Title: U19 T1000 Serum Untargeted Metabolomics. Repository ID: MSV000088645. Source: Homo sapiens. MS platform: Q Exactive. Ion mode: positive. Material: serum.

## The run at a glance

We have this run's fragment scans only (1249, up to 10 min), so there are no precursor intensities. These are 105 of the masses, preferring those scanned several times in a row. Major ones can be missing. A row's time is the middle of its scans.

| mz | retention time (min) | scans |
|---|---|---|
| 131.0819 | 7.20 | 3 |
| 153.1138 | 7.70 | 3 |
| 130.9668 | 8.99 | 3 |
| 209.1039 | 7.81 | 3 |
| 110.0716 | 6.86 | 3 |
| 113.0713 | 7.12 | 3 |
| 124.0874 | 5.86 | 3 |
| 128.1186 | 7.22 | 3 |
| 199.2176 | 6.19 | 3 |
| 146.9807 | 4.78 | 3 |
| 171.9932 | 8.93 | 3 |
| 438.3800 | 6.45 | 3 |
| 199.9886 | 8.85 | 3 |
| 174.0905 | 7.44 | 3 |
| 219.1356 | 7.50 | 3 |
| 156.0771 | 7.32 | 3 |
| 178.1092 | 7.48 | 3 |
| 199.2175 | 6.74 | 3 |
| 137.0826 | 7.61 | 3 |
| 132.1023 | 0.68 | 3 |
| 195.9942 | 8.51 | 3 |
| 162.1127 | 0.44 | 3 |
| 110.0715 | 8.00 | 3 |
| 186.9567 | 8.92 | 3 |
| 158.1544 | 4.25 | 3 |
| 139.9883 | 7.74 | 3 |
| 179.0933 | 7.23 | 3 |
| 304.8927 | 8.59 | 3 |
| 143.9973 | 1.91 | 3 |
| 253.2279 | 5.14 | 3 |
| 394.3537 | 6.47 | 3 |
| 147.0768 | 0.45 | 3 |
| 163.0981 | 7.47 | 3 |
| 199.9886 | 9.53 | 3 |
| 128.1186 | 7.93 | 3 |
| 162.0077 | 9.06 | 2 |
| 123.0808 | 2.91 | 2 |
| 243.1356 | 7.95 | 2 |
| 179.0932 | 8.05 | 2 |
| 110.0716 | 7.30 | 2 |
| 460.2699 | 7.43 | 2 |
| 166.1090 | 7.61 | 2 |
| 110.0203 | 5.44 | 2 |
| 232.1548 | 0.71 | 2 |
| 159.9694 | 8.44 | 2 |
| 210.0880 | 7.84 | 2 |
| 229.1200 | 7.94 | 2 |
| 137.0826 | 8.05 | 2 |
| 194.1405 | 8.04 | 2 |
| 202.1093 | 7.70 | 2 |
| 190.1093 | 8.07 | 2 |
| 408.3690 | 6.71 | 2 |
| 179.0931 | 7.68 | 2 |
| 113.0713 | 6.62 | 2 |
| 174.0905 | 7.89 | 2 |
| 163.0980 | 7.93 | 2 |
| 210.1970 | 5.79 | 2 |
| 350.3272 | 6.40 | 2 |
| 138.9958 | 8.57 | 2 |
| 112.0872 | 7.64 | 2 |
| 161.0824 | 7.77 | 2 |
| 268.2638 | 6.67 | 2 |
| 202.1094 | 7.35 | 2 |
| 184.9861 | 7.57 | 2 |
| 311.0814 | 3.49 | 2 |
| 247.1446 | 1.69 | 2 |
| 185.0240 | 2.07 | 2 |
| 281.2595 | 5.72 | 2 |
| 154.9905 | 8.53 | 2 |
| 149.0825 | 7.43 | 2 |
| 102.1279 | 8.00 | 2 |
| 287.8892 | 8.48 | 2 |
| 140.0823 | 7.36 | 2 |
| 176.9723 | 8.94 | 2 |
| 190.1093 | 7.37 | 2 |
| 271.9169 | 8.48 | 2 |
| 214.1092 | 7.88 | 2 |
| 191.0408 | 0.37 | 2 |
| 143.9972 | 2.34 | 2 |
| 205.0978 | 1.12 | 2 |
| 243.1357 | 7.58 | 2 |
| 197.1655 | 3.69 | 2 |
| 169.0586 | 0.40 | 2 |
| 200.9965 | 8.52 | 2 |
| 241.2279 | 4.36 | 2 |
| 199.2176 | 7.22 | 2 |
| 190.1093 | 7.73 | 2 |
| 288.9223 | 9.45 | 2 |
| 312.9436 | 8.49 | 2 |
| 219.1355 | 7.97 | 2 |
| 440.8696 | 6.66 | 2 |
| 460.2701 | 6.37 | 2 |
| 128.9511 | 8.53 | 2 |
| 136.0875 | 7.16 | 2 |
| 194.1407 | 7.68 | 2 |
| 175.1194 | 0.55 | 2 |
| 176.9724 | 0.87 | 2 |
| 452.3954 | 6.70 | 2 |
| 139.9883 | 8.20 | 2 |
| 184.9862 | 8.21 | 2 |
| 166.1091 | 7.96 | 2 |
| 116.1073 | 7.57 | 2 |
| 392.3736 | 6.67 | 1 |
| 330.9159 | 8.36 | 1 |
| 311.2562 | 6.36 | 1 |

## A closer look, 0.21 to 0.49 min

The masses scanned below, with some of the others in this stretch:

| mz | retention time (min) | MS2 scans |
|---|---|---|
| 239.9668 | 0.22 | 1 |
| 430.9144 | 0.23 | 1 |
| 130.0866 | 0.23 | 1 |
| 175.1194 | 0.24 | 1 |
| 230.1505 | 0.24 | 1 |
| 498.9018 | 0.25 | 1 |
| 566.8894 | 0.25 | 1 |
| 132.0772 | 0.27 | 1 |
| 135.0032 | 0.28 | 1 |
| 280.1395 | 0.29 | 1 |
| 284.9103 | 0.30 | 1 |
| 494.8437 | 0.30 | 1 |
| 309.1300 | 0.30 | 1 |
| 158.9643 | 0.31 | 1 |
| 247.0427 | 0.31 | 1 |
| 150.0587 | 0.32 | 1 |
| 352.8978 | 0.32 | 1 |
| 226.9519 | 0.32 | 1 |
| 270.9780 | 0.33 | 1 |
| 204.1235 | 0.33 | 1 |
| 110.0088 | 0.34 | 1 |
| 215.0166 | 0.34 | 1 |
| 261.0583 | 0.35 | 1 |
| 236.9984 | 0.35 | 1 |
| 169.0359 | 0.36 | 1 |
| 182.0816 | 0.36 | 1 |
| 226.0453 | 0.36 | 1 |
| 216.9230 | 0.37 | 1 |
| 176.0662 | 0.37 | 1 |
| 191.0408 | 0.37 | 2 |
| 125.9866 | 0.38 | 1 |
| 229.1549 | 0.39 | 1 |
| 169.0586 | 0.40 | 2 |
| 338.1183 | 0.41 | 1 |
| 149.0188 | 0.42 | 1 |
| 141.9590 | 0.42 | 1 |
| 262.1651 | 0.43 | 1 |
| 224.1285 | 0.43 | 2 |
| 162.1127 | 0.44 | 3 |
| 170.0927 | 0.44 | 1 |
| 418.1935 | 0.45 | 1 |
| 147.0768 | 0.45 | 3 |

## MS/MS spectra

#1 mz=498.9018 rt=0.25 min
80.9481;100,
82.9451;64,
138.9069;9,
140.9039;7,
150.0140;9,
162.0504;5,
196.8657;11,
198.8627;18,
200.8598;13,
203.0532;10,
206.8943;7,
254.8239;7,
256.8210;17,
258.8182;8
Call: Reads as salt cluster ion. Confidence 0.80.

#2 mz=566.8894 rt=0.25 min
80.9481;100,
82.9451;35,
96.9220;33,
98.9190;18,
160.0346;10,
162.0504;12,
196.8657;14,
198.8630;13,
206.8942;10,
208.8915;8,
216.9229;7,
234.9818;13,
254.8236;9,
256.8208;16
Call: Reads as salt cluster ion. Confidence 0.80.

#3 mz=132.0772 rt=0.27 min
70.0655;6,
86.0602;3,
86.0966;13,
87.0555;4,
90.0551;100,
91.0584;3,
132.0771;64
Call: [M+H]+ of C4H9N3O2, probably Creatine, CN(CC(=O)O)C(=N)N. Confidence 0.89. Class: Carboxylic acids and derivatives.
Peak formulas, by exact mass: 132.0771 = C4H10N3O2+ precursor | 90.0551 = C3H8NO2+
Chance of each structure for C4H9N3O2 [M+H]+: Creatine, CN(CC(=O)O)C(=N)N (89%) | other (11%)

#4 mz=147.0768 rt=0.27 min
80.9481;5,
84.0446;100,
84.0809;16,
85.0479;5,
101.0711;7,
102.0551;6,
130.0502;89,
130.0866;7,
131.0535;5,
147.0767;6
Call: Neutral formula C5H10N2O3 ([M+H]+); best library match Glutamine, SMILES N=C(O)CCC(N)C(=O)O.
Peak formulas, by exact mass: 147.0767 = C5H11N2O3+ precursor | 130.0502 = C5H8NO3+ | 102.0551 = C4H8NO2+ | 101.0711 = C4H9N2O+ | 84.0446 = C4H6NO+

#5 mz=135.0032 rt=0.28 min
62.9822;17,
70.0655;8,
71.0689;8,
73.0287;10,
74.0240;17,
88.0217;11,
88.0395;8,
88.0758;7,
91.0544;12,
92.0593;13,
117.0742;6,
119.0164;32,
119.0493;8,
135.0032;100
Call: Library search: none. No confident formula.

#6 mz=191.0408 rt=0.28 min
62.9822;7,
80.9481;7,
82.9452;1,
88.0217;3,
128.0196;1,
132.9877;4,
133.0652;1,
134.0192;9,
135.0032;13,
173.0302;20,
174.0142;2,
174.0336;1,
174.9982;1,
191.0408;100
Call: Comes out with scan 4, and the two masses fit one molecule, C5H10N2O3, as [M+H]+ there and [M+2Na-H]+ here. Going by this scan only: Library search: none. No confident formula. Mass differences fit NH3 to 174.0142, H2O to 173.0302.

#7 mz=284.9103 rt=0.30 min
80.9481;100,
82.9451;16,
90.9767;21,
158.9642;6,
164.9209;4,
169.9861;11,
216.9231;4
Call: Reads as inorganic or metal-containing ion. Confidence 0.80.

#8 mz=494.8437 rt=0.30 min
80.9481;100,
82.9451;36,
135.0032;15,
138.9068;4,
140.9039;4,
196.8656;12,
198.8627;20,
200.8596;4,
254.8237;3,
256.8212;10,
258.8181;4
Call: Reads as inorganic or metal-containing ion. Confidence 0.80.

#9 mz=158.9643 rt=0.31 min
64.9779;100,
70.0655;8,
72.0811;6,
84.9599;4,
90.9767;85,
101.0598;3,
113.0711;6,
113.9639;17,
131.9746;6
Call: Reads as salt cluster ion. This scan alone may not settle the call. Confidence 0.77.

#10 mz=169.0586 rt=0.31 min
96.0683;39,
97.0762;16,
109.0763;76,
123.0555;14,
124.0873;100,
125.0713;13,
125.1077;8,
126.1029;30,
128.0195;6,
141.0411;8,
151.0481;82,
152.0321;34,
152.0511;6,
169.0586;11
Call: Elutes with scan 4, and the two masses fit one molecule, C5H10N2O3, as [M+H]+ there and [M+Na]+ here. The ion is then C5H10N2NaO3+.

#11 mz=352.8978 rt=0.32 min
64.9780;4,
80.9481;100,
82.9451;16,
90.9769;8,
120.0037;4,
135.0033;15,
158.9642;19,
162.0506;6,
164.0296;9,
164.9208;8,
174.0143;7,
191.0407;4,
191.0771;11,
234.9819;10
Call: Reads as salt cluster ion (C4H4O8ClNa6+). Confidence 0.95.

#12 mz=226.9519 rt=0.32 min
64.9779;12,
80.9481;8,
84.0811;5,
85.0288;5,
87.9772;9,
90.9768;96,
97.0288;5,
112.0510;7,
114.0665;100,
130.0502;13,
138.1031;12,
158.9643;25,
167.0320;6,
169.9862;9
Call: Reads as salt cluster ion. Confidence 0.80.

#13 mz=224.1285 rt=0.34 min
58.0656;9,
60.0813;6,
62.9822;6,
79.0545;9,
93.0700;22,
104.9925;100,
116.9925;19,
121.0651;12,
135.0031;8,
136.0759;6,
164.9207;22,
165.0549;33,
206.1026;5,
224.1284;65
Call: Ion formula probably C12H18NO3+. Some main peaks are unassigned, so the spectrum may be mixed.

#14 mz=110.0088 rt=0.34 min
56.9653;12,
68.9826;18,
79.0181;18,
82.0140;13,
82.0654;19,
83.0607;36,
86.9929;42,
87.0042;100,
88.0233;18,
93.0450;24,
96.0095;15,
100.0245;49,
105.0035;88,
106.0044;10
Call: Reads as magnesium adduct ion (MgC3H4NO2+). Confidence 0.94.

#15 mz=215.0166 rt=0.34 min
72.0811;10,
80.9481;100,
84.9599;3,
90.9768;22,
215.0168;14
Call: Reads as inorganic or metal-containing ion. Confidence 0.80.

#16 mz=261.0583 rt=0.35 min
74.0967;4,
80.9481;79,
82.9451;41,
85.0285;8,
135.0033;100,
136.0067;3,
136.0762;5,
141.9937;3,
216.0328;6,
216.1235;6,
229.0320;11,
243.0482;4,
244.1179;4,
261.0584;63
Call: Ion formula probably C8H14NaO8+. Some main peaks are unassigned, so the spectrum may be mixed.

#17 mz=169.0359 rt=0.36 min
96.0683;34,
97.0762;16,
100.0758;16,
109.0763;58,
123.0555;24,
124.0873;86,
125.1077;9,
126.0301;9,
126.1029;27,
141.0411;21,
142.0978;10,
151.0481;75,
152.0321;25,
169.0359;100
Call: Composition C5H5N4O3+; not identified further. Some main peaks are unassigned, so the spectrum may be mixed.

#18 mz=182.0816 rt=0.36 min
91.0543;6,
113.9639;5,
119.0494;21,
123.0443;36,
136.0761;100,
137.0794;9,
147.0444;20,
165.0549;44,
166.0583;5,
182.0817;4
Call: Tyrosine, C9H11NO3, [M+H]+, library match (level 2). SMILES NC(Cc1ccc(O)cc1)C(=O)O.
Peak formulas, by exact mass: 182.0817 = C9H12NO3+ precursor | 165.0549 = C9H9O3+ | 147.0444 = C9H7O2+ | 136.0761 = C8H10NO+ | 123.0443 = C7H7O2+ | 119.0494 = C8H7O+ | 91.0543 = C7H7+

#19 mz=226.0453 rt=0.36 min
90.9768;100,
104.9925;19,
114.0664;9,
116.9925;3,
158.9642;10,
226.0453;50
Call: Comes out with scan 18, and together they fit one molecule, C9H11NO3, as [M+H]+ there and [M+2Na-H]+ here. Going by this scan only: Reads as inorganic or metal-containing ion. Confidence 0.80.

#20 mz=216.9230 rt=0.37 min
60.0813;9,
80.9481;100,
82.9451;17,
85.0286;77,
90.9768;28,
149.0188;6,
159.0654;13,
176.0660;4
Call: Reads as salt cluster ion (C2H2O4ClNa4+). Confidence 0.97.

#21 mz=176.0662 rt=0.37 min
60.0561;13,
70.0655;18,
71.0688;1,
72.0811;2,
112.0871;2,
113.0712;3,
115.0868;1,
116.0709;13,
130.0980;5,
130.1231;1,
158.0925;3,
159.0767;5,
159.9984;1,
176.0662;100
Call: Ion formula probably C5H10N3O4+. May be an in-source fragment. Confidence 0.66.
Peak formulas, by exact mass: 176.0662 = C5H10N3O4+ precursor | 72.0811 = C4H10N+ | 70.0655 = C4H8N+

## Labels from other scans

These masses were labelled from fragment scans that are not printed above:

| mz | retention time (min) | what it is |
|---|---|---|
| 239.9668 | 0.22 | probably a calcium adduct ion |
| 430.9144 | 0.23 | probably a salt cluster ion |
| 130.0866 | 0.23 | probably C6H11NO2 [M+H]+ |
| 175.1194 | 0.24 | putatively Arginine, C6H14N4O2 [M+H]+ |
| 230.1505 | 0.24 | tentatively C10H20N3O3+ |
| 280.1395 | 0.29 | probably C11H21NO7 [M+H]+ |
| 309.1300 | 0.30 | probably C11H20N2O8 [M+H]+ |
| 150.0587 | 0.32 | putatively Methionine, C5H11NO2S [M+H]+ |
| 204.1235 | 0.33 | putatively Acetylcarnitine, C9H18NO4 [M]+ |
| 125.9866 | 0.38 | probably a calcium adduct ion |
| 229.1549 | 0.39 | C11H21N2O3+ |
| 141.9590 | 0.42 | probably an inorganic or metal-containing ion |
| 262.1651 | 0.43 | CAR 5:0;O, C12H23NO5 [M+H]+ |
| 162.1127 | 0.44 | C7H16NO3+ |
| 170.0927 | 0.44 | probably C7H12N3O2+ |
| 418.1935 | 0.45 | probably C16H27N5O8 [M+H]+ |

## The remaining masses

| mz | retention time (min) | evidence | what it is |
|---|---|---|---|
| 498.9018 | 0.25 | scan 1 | probably a salt cluster ion |
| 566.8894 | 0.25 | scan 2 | probably a salt cluster ion |
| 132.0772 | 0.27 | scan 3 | likely Creatine, C4H9N3O2 [M+H]+ |
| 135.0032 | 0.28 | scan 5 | unassigned |
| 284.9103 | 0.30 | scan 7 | probably an inorganic or metal-containing ion |
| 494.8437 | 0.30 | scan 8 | probably an inorganic or metal-containing ion |
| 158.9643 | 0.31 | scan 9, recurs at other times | probably a salt cluster ion (perhaps background, or a peak's tail) |
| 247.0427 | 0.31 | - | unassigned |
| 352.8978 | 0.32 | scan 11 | probably a salt cluster ion |
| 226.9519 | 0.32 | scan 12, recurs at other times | probably a salt cluster ion (perhaps background, or a peak's tail) |
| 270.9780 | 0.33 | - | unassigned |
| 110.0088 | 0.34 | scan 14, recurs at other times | probably a magnesium adduct ion (perhaps background, or a peak's tail) |
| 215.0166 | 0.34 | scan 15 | probably an inorganic or metal-containing ion |
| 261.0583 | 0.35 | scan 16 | tentatively C8H14NaO8+ (the spectrum may be mixed) |
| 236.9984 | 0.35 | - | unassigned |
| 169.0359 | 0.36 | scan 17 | probably C5H5N4O3+ (the spectrum may be mixed) |
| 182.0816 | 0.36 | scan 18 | putatively Tyrosine, C9H11NO3 [M+H]+ |
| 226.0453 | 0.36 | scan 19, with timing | probably [M+2Na-H]+ of the molecule that gives 182.0816 (putatively Tyrosine) |
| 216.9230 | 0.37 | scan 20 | probably a salt cluster ion |
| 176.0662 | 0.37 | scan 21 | tentatively C5H10N3O4+ |
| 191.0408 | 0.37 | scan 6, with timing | probably [M+2Na-H]+ of the molecule that gives 147.0768 (putatively Glutamine) |
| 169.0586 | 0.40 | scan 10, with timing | probably [M+Na]+ of the molecule that gives 147.0768 (putatively Glutamine) |
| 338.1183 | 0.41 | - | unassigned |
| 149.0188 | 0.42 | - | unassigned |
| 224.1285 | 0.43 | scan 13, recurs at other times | tentatively C12H18NO3+ (the spectrum may be mixed) (perhaps background, or a peak's tail) |
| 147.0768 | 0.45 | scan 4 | putatively Glutamine, C5H10N2O3 [M+H]+ |

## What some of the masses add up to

- At 0.36 min, 2 masses probably come from one molecule, putatively Tyrosine (C9H11NO3): 182.0816 [M+H]+ and 226.0453 [M+2Na-H]+.
- At 0.45 min, 3 masses probably come from one molecule, putatively Glutamine (C5H10N2O3): 147.0768 [M+H]+, 169.0586 [M+Na]+ and 191.0408 [M+2Na-H]+.